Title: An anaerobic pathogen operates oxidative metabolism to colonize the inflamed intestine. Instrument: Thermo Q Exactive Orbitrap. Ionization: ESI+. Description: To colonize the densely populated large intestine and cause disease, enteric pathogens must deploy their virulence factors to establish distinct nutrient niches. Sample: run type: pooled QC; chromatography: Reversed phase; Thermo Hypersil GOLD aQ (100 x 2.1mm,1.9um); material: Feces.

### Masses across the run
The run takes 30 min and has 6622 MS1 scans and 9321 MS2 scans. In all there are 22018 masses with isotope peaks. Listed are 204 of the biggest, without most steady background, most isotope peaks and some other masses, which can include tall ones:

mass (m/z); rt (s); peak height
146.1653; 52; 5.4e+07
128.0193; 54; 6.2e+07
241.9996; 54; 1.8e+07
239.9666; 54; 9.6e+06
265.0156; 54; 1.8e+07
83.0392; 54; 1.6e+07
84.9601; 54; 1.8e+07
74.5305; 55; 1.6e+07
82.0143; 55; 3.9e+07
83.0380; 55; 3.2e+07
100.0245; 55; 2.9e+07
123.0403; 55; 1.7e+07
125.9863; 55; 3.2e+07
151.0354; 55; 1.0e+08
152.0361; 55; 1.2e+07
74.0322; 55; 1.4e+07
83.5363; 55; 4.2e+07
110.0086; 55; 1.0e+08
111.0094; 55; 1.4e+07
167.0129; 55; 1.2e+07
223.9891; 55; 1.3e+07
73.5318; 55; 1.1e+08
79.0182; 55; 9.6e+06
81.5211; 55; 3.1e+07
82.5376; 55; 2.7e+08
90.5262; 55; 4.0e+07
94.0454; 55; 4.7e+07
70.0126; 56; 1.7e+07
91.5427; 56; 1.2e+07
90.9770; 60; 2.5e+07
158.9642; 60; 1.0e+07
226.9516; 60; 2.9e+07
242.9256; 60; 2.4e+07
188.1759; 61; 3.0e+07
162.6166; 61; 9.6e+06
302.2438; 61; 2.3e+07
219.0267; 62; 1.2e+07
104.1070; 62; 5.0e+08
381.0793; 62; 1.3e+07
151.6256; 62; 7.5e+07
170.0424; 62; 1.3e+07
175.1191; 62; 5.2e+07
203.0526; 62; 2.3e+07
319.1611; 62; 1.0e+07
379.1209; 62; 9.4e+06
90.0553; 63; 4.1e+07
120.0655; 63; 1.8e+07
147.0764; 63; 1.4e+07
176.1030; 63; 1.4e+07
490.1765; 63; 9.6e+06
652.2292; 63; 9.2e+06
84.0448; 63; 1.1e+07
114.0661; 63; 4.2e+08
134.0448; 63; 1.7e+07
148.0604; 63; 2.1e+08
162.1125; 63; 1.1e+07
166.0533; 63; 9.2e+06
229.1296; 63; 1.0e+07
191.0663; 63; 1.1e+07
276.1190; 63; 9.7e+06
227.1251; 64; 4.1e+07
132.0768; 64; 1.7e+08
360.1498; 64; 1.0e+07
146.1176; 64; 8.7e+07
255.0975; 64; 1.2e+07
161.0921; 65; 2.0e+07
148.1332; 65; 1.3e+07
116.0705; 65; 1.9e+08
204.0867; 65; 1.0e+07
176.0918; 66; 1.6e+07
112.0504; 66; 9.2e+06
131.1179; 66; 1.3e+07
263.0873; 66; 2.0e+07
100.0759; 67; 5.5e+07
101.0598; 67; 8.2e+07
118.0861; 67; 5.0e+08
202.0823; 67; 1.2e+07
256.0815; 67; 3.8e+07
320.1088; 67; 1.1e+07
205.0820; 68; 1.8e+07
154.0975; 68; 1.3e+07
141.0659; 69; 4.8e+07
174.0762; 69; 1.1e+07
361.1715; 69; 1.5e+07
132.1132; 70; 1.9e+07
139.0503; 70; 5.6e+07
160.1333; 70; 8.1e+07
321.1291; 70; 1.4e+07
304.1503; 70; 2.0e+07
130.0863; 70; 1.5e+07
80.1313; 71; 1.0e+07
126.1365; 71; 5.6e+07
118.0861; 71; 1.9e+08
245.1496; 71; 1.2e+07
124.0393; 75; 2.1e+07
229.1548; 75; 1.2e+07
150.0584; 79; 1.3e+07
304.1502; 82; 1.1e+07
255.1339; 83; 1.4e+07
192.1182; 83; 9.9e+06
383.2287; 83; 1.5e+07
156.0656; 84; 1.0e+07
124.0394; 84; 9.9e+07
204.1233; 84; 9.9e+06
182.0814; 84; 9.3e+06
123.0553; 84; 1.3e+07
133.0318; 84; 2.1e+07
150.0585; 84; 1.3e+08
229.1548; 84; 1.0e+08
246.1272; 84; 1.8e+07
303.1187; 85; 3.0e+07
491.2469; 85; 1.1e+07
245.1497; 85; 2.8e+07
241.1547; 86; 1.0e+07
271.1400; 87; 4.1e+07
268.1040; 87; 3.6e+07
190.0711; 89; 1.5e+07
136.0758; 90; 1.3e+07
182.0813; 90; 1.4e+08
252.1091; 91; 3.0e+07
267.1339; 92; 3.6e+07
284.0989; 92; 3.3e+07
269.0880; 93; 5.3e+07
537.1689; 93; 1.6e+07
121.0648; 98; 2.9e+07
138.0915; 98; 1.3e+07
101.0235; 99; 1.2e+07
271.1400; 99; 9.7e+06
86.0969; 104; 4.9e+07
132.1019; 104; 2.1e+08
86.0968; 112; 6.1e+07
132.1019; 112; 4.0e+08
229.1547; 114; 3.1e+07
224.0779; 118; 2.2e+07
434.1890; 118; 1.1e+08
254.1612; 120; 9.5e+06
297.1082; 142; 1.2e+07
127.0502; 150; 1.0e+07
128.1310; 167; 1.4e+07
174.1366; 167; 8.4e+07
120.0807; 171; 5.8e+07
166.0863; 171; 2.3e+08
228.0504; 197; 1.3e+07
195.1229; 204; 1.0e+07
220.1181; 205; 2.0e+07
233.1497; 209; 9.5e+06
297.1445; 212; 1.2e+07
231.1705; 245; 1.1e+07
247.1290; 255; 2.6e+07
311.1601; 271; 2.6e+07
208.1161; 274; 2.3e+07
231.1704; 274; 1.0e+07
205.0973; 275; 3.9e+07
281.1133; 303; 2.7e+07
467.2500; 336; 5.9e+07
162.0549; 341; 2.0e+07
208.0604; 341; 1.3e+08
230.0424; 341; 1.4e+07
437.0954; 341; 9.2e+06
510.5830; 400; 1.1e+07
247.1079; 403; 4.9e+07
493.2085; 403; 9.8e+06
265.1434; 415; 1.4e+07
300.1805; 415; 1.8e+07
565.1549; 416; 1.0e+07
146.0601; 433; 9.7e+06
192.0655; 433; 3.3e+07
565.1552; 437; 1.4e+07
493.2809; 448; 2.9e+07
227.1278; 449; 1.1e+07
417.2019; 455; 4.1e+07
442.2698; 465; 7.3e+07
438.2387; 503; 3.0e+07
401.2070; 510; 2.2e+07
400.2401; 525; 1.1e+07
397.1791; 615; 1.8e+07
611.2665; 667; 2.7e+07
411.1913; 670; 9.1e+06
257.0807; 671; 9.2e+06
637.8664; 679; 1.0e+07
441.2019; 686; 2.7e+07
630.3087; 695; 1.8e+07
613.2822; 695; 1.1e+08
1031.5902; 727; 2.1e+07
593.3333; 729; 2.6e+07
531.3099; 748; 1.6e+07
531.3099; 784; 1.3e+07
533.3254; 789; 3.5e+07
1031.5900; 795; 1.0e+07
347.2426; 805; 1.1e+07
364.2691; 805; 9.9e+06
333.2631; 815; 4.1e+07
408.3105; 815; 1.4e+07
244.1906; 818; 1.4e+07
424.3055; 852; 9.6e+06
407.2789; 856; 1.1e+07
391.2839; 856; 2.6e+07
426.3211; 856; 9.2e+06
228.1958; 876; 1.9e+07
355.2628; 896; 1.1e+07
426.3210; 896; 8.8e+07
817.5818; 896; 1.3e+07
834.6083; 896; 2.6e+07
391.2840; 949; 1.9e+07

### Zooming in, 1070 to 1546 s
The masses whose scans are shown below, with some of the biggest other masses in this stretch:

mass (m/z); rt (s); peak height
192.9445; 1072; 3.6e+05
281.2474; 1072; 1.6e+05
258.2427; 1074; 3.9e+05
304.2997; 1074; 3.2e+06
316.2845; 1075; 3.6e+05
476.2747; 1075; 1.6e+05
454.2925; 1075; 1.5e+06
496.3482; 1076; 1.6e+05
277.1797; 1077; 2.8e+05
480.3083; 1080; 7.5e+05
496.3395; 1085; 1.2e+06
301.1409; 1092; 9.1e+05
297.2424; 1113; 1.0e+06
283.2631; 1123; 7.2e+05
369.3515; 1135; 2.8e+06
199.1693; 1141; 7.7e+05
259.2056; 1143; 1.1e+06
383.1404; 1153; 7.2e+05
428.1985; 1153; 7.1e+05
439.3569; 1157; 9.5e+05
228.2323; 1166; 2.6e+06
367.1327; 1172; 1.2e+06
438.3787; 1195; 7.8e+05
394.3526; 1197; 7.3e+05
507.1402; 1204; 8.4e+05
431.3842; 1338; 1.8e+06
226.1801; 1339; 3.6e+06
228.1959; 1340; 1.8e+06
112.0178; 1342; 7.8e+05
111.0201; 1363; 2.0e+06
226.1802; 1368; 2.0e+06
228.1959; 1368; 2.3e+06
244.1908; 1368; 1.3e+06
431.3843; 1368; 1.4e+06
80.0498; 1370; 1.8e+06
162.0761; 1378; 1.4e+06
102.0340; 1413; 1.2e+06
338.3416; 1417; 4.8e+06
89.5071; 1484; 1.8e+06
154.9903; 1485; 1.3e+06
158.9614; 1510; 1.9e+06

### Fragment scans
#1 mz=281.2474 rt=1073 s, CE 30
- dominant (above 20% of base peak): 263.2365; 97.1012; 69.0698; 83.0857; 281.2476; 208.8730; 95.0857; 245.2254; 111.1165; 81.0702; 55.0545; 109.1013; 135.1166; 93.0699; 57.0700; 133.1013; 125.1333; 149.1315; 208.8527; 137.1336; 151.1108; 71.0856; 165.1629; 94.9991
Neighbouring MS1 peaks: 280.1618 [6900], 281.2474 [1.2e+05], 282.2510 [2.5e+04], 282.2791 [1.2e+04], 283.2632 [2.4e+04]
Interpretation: Composition C18H33O2+; not identified further. (p = 1.00). Likely class: Fatty Acyls.
Assigned peaks: 55.0545: C4H7+ | 57.0700: C4H9+ | 69.0698: C5H9+ | 71.0856: C5H11+ | 81.0702: C6H9+ | 83.0857: C6H11+ (C12H22O2 lost) | 93.0699: C7H9+ (C11H24O2 lost) | 95.0857: C7H11+ (C11H22O2 lost) | 97.1012: C7H13+ (C11H20O2 lost) | 109.1013: C8H13+ (C10H20O2 lost) | 111.1165: C8H15+ (C10H18O2 lost) | 125.1333: C9H17+ (C9H16O2 lost) | 133.1013: C10H13+ | 135.1166: C10H15+ (C8H18O2 lost) | 137.1336: C10H17+ (C8H16O2 lost) | 165.1629: C12H21+ (C6H12O2 lost) | 263.2365: C18H31O+ (H2O lost) | 281.2476: precursor

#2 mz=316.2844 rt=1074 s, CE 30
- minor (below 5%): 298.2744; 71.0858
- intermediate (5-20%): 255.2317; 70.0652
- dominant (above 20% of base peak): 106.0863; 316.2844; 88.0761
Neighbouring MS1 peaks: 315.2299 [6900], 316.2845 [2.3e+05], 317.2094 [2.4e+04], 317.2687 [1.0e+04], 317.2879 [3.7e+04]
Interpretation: [M+H]+ of C18H37NO3; a weak lead is N,N-bis(2-hydroxyethyl)tetradecanamide, CCCCCCCCCCCCCC(=O)N(CCO)CCO or something close to it. (p = 0.62).
Assigned peaks: 70.0652: C4H8N+ | 88.0761: C4H10NO+ | 106.0863: C4H12NO2+ | 255.2317: C16H31O2+ (C2H7NO lost) | 316.2844: precursor

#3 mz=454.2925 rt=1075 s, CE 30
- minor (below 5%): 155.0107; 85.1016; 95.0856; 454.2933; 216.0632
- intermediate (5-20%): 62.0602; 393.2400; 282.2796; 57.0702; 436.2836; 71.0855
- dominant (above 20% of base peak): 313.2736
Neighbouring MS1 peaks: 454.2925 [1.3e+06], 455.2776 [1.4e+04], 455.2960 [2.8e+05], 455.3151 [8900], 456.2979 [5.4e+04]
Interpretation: lysophosphatidylethanolamine; LPE 16:0; C21H44NO7P; [M+H]+.
Assigned peaks: 57.0702: C4H9+ | 62.0602: C2H8NO+ | 71.0855: C5H11+ | 85.1016: C6H13+ | 95.0856: C7H11+ | 155.0107: C3H8O5P+ | 282.2796: C18H36NO+ (C3H9O6P lost) | 313.2736: C19H37O3+ (C2H8NO4P lost) | 393.2400: C19H38O6P+ (C2H7NO lost) | 436.2836: C21H43NO6P+ (H2O lost) | 454.2933: precursor

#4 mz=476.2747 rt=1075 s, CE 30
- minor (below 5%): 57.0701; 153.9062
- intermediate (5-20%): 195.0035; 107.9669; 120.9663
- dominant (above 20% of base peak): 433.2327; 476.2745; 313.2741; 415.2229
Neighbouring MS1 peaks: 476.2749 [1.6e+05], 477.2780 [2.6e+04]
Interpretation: Comes out with scan 3, and the two masses fit one molecule, C21H44NO7P, as [M+H]+ there and [M+Na]+ here. C21H44NO7P, seen as [M+Na]+: LPE 16:0. Belongs to lysophosphatidylethanolamine.
Assigned peaks: 195.0035: C3H9NaO6P+ | 313.2741: C19H37O3+ (C2H7NNaO4P lost) | 415.2229: C19H37NaO6P+ (C2H7NO lost) | 433.2327: C19H39NaO7P+ (C2H5N lost) | 476.2745: precursor

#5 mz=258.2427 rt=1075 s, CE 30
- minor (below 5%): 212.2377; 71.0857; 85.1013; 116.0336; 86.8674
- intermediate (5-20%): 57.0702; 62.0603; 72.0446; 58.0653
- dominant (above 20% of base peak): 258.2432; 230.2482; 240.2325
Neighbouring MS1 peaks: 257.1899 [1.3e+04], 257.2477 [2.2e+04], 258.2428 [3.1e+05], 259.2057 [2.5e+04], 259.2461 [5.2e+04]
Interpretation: Likely formula C15H31NO2 ([M+H]+, ion C15H32NO2+). (p = 0.93). Likely class: Carboxylic acids and derivatives.
Assigned peaks: 57.0702: C4H9+ | 58.0653: C3H8N+ | 62.0603: C2H8NO+ (C13H24O lost) | 71.0857: C5H11+ (C10H21NO2 lost) | 72.0446: C3H6NO+ (C12H26O lost) | 212.2377: C14H30N+ (CH2O2 lost) | 230.2482: C14H32NO+ (CO lost) | 240.2325: C15H30NO+ (H2O lost) | 258.2432: precursor
Chance of each structure for C15H31NO2 [M+H]+: 0.20 CCCCCCCCCCCCN(C=O)CCO (in silico) | 0.80 none of these

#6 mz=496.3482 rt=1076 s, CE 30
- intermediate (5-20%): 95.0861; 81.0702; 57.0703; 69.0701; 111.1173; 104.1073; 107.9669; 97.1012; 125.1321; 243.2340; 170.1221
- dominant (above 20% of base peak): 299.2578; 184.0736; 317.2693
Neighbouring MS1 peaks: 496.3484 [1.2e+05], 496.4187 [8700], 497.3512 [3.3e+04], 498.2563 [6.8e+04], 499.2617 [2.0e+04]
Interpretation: Low-mass fragments fit 125.1321 C9H17+, 111.1173 C8H15+, 104.1073 C5H14NO+, 97.1012 C7H13+, 95.0861 C7H11+, 81.0702 C6H9+, 69.0701 C5H9+, 57.0703 C4H9+. No formula scored well. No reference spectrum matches.

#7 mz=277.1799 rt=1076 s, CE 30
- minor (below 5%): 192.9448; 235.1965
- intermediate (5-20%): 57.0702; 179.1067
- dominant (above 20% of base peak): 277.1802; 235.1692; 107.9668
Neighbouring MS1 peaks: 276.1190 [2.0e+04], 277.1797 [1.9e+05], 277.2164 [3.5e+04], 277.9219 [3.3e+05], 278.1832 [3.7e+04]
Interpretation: Best ion formula, uncertain: C17H25O3+. (p = 0.60).
Assigned peaks: 57.0702: C4H9+ | 179.1067: C11H15O2+ (C6H10O lost) | 235.1692: C15H23O2+ (C2H2O lost) | 277.1802: precursor
Chance of each structure for C17H24O3 [M+H]+: 0.32 (2,6-ditert-butyl-4-formylphenyl) acetate, CC(=O)Oc1c(C(C)(C)C)cc(C=O)cc1C(C)(C)C | 0.68 none of these

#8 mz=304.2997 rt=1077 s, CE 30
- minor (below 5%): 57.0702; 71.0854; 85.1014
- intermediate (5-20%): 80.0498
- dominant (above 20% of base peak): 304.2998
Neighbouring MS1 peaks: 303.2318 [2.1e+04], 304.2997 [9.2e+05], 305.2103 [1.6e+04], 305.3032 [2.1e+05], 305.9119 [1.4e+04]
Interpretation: Cetylpyridinium, CCCCCCCCCCCCCCCC[n+]1ccccc1 or a close isomer (C21H38N, [M]+). (p = 0.98). Likely class: Pyridines and derivatives.
Assigned peaks: 57.0702: C4H9+ | 71.0854: C5H11+ | 80.0498: C5H6N+ | 85.1014: C6H13+ | 304.2998: precursor

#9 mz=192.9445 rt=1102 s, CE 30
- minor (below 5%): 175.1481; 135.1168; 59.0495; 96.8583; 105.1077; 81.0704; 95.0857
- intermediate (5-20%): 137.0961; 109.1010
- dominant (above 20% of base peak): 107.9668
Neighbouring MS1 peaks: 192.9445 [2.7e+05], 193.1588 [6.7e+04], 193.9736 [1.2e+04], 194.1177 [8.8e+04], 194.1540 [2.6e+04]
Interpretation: No formula scored well. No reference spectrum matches.

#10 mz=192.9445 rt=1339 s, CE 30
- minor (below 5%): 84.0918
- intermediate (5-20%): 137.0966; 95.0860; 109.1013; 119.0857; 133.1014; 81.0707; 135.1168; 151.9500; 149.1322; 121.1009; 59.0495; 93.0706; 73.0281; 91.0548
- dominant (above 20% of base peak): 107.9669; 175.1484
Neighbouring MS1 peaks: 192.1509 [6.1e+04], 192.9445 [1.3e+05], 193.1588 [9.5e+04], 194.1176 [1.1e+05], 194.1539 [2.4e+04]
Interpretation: No formula scored well. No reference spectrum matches.

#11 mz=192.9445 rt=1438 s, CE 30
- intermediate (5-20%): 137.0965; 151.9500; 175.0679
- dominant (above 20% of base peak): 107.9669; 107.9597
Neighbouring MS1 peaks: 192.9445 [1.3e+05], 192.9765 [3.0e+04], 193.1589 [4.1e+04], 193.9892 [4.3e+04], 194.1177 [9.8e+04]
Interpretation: Reads as inorganic or metal-containing ion. (p = 0.80)

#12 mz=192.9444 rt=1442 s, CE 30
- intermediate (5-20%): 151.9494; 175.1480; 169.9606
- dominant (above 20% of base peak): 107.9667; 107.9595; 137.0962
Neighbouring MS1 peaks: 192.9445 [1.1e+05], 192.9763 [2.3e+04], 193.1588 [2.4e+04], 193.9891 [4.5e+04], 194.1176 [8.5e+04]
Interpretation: Reads as inorganic or metal-containing ion. A better scan would help confirm this. (p = 0.78)

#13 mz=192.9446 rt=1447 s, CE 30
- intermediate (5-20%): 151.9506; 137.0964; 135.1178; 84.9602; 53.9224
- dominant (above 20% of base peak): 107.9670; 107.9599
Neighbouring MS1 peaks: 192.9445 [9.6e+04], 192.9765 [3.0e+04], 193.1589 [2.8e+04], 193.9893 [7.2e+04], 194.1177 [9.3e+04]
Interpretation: Reads as inorganic or metal-containing ion. A better scan would help confirm this. (p = 0.78)

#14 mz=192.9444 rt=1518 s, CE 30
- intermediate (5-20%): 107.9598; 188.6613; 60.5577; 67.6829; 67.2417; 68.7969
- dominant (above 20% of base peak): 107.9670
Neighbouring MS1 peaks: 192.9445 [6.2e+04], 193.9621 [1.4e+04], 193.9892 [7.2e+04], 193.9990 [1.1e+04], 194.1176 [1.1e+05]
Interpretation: Reads as inorganic or metal-containing ion. (p = 0.80)

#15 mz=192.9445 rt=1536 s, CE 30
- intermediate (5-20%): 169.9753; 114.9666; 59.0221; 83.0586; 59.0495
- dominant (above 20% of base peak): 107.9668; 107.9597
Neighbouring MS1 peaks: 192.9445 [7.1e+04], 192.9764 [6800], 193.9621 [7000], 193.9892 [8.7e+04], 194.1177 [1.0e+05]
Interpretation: Reads as inorganic or metal-containing ion. (p = 0.80)

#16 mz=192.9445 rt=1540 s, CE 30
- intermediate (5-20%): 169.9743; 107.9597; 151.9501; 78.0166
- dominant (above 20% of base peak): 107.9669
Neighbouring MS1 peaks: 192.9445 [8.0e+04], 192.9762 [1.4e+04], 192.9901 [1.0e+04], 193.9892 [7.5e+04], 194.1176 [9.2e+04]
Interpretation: Reads as inorganic or metal-containing ion. (p = 0.80)

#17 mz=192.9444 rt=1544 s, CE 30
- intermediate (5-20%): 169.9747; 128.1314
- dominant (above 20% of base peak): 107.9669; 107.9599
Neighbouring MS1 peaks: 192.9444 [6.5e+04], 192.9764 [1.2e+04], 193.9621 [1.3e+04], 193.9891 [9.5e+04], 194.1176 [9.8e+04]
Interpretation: Reads as inorganic or metal-containing ion. (p = 0.80)

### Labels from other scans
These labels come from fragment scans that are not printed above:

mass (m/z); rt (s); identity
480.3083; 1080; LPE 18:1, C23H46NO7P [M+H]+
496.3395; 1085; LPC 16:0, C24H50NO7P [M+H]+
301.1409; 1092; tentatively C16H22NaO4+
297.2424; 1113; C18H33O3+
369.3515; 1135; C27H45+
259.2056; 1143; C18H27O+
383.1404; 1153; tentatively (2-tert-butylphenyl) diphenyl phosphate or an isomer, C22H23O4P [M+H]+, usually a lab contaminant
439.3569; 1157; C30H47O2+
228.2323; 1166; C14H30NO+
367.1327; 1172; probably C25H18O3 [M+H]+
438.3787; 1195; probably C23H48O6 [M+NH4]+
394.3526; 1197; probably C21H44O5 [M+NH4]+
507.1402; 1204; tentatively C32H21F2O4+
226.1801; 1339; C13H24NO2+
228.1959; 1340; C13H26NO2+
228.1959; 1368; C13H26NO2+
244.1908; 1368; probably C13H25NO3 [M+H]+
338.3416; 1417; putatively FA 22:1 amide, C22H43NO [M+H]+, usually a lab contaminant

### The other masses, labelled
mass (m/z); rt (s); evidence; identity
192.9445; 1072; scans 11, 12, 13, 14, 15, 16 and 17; probably an inorganic or metal-containing ion
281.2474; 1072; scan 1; C18H33O2+
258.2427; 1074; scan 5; probably C15H31NO2 [M+H]+
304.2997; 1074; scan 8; Cetylpyridinium or an isomer, C21H38N [M]+, usually a lab contaminant
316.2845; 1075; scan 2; tentatively N,N-bis(2-hydroxyethyl)tetradecanamide or an isomer, C18H37NO3 [M+H]+, usually a lab contaminant
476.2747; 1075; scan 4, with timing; probably [M+Na]+ of the molecule that gives 454.2925 (LPE 16:0)
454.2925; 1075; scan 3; LPE 16:0, C21H44NO7P [M+H]+
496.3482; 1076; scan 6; unassigned
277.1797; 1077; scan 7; tentatively C17H25O3+
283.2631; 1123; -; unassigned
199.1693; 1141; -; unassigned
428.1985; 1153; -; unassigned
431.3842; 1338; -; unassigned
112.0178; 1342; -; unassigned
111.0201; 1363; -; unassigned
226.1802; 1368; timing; probably [M+H-H2O]+ of the molecule that gives 244.1908 (C13H25NO3)
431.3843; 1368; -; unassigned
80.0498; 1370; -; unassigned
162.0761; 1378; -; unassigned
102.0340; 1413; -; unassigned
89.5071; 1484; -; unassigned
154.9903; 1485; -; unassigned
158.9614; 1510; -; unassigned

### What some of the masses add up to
- At 1075 s, 2 masses probably come from one molecule, LPE 16:0 (C21H44NO7P): 454.2925 [M+H]+ and 476.2747 [M+Na]+.
- At 1368 s, 2 masses probably come from one molecule, C13H25NO3: 244.1908 [M+H]+ and 226.1802 [M+H-H2O]+.